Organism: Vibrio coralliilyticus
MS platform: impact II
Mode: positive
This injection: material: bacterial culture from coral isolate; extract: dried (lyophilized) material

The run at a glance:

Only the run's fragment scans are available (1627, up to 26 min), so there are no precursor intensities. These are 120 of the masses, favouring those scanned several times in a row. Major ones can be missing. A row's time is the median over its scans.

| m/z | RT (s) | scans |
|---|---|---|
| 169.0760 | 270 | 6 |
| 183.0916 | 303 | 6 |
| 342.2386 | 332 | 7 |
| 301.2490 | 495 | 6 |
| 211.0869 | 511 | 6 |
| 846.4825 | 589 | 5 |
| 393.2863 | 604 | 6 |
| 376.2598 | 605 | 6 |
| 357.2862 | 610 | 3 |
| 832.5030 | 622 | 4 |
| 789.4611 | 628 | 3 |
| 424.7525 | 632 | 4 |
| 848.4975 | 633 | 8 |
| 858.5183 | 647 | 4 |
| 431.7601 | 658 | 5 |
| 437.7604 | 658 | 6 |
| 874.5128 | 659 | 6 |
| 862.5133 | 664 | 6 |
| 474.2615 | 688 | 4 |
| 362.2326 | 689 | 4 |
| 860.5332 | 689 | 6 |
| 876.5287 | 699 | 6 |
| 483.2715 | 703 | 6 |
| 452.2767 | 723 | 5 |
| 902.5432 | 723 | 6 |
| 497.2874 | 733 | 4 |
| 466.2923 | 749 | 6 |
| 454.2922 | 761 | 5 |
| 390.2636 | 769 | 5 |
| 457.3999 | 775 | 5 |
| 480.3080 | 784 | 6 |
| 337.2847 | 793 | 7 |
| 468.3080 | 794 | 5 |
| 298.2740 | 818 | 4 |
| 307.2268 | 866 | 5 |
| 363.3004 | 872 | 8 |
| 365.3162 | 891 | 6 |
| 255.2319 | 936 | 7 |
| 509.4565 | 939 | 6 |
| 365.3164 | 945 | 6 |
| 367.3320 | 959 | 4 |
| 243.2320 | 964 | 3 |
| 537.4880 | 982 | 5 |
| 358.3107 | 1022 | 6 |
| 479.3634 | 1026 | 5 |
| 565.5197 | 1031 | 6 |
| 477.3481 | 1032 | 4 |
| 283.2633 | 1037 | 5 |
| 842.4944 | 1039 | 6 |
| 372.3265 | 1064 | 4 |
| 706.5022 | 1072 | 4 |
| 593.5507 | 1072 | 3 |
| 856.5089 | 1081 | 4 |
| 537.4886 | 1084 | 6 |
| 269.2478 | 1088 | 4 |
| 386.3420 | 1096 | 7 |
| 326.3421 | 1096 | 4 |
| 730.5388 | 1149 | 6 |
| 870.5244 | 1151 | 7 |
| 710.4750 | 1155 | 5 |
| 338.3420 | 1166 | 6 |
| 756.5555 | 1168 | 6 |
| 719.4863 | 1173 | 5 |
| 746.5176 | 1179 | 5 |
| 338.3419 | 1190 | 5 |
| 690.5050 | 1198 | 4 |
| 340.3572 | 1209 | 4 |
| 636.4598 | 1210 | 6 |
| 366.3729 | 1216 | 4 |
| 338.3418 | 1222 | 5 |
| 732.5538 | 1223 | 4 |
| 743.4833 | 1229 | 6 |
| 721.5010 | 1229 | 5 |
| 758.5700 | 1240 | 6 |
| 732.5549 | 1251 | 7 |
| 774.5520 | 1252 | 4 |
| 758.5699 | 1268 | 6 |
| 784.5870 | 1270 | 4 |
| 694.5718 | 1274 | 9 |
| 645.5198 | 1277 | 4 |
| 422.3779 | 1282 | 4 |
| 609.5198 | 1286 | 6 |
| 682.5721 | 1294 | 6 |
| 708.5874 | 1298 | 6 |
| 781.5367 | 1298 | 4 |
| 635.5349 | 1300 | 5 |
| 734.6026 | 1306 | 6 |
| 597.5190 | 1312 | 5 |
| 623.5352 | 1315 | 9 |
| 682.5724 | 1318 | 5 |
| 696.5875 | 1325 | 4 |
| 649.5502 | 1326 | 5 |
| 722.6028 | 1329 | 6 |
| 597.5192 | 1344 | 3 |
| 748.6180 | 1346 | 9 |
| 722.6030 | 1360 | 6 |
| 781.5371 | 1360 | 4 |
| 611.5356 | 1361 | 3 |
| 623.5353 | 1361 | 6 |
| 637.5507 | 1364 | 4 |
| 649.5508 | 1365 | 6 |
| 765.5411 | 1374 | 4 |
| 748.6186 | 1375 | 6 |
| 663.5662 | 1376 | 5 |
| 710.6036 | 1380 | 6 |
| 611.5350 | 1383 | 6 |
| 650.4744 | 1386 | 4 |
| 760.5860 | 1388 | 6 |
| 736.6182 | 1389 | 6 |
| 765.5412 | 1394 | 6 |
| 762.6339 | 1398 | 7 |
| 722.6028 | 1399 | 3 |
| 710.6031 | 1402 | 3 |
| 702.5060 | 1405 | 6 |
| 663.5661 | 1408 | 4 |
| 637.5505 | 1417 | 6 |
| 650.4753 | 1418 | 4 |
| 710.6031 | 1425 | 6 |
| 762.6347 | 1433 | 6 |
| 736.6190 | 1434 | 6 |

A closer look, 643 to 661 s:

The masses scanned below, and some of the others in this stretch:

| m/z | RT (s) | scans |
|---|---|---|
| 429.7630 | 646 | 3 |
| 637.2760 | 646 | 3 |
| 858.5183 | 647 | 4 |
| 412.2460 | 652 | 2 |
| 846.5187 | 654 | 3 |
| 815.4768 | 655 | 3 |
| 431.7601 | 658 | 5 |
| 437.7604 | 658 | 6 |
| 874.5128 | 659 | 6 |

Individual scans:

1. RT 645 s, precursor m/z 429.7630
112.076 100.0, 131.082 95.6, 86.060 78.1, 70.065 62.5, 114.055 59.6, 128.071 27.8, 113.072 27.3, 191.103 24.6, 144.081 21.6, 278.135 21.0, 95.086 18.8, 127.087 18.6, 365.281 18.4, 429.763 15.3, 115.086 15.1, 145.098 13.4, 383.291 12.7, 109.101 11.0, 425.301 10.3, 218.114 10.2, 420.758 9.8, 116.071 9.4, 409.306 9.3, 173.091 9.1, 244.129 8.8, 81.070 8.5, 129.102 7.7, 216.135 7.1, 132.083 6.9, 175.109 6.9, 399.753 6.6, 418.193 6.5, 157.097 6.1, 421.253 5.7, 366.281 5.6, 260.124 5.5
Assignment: Small ions: 131.082 C5H11N2O2+, 114.055 C5H8NO2+, 112.076 C6H10NO+, 86.060 C4H8NO+, 70.065 C4H8N+.

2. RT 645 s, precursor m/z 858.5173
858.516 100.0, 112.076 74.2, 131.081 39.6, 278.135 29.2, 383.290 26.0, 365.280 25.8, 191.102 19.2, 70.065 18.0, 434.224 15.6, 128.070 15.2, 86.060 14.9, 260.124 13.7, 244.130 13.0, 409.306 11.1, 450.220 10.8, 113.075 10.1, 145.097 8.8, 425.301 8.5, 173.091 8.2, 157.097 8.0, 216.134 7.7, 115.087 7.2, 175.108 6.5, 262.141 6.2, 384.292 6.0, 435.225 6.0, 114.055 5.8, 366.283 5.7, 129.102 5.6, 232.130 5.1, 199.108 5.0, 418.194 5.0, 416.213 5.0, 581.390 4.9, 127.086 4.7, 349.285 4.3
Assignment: Best ion formula, uncertain: C40H72N7O13+.

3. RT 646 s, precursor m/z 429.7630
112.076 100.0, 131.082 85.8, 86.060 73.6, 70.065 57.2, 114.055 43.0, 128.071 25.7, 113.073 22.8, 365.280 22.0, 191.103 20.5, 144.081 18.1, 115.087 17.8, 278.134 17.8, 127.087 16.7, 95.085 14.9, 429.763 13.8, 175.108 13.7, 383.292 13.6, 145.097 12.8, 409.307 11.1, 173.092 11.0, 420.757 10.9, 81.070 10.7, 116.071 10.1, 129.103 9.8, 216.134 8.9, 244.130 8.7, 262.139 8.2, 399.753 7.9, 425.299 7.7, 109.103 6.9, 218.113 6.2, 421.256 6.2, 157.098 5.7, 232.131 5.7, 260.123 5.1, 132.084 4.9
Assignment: Small ions: 131.082 C5H11N2O2+, 114.055 C5H8NO2+, 112.076 C6H10NO+, 86.060 C4H8NO+, 70.065 C4H8N+.

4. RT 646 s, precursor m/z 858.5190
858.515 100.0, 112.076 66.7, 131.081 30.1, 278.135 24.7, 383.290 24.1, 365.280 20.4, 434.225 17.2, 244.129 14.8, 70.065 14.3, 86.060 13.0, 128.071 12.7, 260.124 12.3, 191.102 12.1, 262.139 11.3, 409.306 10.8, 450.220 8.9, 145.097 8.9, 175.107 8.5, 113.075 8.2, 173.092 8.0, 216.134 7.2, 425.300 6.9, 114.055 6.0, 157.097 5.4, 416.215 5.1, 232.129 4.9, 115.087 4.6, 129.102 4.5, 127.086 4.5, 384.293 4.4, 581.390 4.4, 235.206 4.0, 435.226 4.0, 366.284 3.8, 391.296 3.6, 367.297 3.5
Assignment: Best ion formula, uncertain: C40H72N7O13+.

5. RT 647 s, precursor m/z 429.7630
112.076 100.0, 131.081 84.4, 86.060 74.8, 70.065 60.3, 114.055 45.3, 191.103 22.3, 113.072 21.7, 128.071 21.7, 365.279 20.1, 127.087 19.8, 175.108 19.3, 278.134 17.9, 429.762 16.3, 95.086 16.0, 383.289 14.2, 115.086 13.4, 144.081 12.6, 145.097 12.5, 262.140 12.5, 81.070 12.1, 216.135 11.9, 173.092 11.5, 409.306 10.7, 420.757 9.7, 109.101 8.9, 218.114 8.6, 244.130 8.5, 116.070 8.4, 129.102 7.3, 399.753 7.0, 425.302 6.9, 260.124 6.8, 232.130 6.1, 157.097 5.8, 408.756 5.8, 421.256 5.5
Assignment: Small ions: 131.081 C5H11N2O2+, 114.055 C5H8NO2+, 112.076 C6H10NO+, 86.060 C4H8NO+, 70.065 C4H8N+.

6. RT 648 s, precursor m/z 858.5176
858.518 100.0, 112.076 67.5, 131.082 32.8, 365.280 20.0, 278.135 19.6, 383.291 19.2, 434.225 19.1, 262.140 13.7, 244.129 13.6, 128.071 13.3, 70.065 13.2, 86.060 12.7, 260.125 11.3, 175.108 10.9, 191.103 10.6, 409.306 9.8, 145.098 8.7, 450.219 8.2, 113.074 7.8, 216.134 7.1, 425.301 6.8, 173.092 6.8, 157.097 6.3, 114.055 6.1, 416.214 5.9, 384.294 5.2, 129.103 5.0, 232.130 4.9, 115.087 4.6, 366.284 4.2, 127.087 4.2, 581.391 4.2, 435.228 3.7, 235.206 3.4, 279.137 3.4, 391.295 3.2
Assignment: Best ion formula, uncertain: C40H72N7O13+.

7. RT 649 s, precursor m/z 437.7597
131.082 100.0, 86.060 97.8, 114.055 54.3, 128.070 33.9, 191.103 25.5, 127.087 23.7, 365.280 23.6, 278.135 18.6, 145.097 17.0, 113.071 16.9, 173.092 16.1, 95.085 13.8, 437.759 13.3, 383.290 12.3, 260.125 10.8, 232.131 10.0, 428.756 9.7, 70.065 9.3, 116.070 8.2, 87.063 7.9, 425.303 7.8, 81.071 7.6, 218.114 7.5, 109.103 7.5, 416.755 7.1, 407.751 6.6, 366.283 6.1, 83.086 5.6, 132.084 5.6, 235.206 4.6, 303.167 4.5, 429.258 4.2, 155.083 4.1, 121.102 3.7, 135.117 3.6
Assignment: Small ions: 131.082 C5H11N2O2+, 128.070 C6H10NO2+, 127.087 C6H11N2O+, 114.055 C5H8NO2+, 86.060 C4H8NO+.

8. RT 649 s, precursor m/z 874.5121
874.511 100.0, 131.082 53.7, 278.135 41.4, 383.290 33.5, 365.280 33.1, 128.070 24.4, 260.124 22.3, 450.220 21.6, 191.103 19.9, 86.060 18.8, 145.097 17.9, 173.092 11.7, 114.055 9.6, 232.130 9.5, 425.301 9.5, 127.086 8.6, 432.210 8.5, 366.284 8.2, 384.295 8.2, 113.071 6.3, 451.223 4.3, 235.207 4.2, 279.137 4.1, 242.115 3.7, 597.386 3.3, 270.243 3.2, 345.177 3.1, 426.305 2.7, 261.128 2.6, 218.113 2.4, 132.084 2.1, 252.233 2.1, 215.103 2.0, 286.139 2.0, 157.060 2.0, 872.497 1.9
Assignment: Best ion formula, uncertain: C40H72N7O14+.
Structure candidates for C40H71N7O14 [M+H]+, most likely first:
- 0.12 CCCCCCC=CCCCCCC(O)CC(=O)NC(CCCN(O)C(C)=O)C(=O)NC(CCCN(O)C(C)=O)C(=O)NC(CO)C(=O)NC(CCCN(O)C(C)=O)C(=O)O (in silico)
- 0.88 not listed

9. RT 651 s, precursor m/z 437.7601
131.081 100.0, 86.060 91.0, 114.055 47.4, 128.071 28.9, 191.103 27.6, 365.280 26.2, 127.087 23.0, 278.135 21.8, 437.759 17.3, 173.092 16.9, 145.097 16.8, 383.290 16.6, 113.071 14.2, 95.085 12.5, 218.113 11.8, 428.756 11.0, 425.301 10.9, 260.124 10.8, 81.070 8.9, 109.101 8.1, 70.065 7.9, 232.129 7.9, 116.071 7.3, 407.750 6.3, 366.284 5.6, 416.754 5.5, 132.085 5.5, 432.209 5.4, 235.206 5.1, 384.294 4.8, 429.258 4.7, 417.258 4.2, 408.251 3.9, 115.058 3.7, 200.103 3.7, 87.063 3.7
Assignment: Small ions: 131.081 C5H11N2O2+, 128.071 C6H10NO2+, 127.087 C6H11N2O+, 114.055 C5H8NO2+, 86.060 C4H8NO+.

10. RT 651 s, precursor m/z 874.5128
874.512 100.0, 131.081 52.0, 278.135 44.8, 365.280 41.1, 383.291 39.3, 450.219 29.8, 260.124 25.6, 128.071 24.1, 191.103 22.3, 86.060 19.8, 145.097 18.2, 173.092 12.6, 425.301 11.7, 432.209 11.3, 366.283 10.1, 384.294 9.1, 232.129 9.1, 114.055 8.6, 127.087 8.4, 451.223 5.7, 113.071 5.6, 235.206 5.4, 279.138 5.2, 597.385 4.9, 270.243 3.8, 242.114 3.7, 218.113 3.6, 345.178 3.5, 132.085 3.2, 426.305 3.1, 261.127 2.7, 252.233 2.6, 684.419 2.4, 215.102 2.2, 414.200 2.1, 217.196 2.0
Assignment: Best ion formula, uncertain: C40H72N7O14+.
Structure candidates for C40H71N7O14 [M+H]+, most likely first:
- 0.12 CCCCCCC=CCCCCCC(O)CC(=O)NC(CCCN(O)C(C)=O)C(=O)NC(CCCN(O)C(C)=O)C(=O)NC(CO)C(=O)NC(CCCN(O)C(C)=O)C(=O)O (in silico)
- 0.88 not listed

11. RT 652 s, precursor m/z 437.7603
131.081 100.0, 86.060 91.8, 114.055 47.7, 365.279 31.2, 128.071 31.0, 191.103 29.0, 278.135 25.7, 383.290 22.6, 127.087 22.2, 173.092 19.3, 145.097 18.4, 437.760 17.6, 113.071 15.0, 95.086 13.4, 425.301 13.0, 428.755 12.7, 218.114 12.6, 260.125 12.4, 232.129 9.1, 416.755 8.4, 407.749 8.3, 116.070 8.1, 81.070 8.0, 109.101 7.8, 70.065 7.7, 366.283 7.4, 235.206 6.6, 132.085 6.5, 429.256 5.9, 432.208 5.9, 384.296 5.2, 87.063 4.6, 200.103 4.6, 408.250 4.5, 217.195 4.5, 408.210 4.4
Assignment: Small ions: 131.081 C5H11N2O2+, 128.071 C6H10NO2+, 127.087 C6H11N2O+, 114.055 C5H8NO2+, 86.060 C4H8NO+.

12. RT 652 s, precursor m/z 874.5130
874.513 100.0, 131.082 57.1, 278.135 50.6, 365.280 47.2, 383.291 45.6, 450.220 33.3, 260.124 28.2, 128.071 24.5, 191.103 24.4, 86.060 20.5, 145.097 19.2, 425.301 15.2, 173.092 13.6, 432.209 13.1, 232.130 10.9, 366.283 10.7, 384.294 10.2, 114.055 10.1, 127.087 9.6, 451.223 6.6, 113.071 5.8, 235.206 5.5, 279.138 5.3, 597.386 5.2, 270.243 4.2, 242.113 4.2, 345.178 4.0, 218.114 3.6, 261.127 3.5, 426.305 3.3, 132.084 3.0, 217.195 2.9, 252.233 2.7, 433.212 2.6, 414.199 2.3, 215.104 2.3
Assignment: Best ion formula, uncertain: C40H72N7O14+.
Structure candidates for C40H71N7O14 [M+H]+, most likely first:
- 0.12 CCCCCCC=CCCCCCC(O)CC(=O)NC(CCCN(O)C(C)=O)C(=O)NC(CCCN(O)C(C)=O)C(=O)NC(CO)C(=O)NC(CCCN(O)C(C)=O)C(=O)O (in silico)
- 0.88 not listed

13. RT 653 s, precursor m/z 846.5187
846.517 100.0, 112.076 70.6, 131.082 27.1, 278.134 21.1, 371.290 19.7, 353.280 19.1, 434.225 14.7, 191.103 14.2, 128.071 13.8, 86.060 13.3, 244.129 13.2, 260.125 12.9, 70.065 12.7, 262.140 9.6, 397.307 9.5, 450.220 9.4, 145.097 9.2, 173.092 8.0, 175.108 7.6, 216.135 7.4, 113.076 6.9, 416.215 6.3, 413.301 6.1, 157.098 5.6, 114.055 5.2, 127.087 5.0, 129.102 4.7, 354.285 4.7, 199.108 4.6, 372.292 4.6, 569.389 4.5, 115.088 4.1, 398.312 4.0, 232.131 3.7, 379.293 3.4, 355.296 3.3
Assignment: Fragments: 353.280 C20H37N2O3+, 278.134 C10H20N3O6+, 131.082 C5H11N2O2+, 112.076 C6H10NO+. Best ion formula, uncertain: C39H72N7O13+.

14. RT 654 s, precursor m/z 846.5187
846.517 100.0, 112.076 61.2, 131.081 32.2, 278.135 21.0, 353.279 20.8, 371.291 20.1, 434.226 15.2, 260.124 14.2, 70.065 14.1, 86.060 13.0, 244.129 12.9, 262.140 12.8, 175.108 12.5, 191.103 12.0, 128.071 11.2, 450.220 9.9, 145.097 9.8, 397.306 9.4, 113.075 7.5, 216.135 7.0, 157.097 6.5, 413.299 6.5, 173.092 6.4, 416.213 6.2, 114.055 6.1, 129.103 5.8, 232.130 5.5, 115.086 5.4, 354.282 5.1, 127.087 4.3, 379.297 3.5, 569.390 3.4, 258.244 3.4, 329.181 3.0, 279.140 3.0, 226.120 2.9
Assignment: Best ion formula, uncertain: C39H72N7O13+.

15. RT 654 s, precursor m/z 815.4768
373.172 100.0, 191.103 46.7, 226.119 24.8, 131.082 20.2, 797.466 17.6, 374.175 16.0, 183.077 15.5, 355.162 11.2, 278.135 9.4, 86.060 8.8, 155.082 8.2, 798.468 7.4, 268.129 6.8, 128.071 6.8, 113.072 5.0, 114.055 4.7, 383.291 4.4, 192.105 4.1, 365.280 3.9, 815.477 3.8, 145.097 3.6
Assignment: Precursor loses H2O to 797.466. Best ion formula, uncertain: C38H67N6O13+. This ion alone may not settle the call.

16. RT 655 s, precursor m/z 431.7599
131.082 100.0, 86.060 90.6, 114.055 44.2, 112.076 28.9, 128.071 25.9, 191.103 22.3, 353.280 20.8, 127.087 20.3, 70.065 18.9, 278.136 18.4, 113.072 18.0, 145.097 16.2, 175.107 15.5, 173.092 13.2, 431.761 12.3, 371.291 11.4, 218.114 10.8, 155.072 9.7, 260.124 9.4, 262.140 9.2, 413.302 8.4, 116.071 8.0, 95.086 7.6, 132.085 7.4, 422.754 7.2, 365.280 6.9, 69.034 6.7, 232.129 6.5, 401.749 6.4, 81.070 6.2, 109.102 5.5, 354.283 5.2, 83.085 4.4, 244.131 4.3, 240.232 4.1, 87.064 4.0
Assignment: Small ions: 131.082 C5H11N2O2+, 128.071 C6H10NO2+, 114.055 C5H8NO2+, 112.076 C6H10NO+, 86.060 C4H8NO+.

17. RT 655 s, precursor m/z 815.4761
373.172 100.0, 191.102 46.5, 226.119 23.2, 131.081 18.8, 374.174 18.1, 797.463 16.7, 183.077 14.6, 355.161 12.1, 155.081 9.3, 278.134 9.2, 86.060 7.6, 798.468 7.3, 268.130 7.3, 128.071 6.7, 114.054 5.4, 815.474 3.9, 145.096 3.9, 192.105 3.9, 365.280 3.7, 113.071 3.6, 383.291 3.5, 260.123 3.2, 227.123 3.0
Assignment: Precursor loses H2O to 797.463. Best ion formula, uncertain: C38H67N6O13+. This ion alone may not settle the call.

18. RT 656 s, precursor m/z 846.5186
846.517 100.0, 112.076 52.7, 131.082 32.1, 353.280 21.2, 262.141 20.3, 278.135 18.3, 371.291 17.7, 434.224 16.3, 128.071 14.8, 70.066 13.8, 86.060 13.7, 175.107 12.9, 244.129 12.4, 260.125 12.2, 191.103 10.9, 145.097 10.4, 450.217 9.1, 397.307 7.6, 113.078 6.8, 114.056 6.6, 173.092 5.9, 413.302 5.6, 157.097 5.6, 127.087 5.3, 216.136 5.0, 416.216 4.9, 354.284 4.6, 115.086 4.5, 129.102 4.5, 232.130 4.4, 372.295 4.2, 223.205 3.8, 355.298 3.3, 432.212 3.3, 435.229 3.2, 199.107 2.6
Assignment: Best ion formula, uncertain: C39H72N7O13+.

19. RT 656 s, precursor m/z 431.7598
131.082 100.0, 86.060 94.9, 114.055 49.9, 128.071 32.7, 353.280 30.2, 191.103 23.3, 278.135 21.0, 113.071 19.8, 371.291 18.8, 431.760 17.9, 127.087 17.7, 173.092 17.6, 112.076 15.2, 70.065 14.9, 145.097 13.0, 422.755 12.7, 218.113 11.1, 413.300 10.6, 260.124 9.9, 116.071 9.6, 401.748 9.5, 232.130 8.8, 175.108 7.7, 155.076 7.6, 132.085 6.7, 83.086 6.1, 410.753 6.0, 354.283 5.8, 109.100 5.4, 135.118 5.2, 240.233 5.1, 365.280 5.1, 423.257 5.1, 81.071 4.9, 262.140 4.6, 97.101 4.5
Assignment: Small ions: 131.082 C5H11N2O2+, 128.071 C6H10NO2+, 114.055 C5H8NO2+, 113.071 C5H9N2O+, 86.060 C4H8NO+.

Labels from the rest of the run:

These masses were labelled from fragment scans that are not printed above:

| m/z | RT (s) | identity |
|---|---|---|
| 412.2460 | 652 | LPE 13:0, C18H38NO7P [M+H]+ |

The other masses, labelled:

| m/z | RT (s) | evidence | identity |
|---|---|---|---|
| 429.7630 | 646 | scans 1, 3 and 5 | unknown |
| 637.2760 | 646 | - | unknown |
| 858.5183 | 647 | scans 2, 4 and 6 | tentatively C40H72N7O13+ |
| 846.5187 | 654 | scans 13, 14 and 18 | tentatively C39H72N7O13+ |
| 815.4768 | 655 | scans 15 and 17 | tentatively C38H67N6O13+ |
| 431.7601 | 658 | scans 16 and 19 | unknown |
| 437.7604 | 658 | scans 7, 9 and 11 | unknown |
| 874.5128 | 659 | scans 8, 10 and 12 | tentatively C40H72N7O14+ |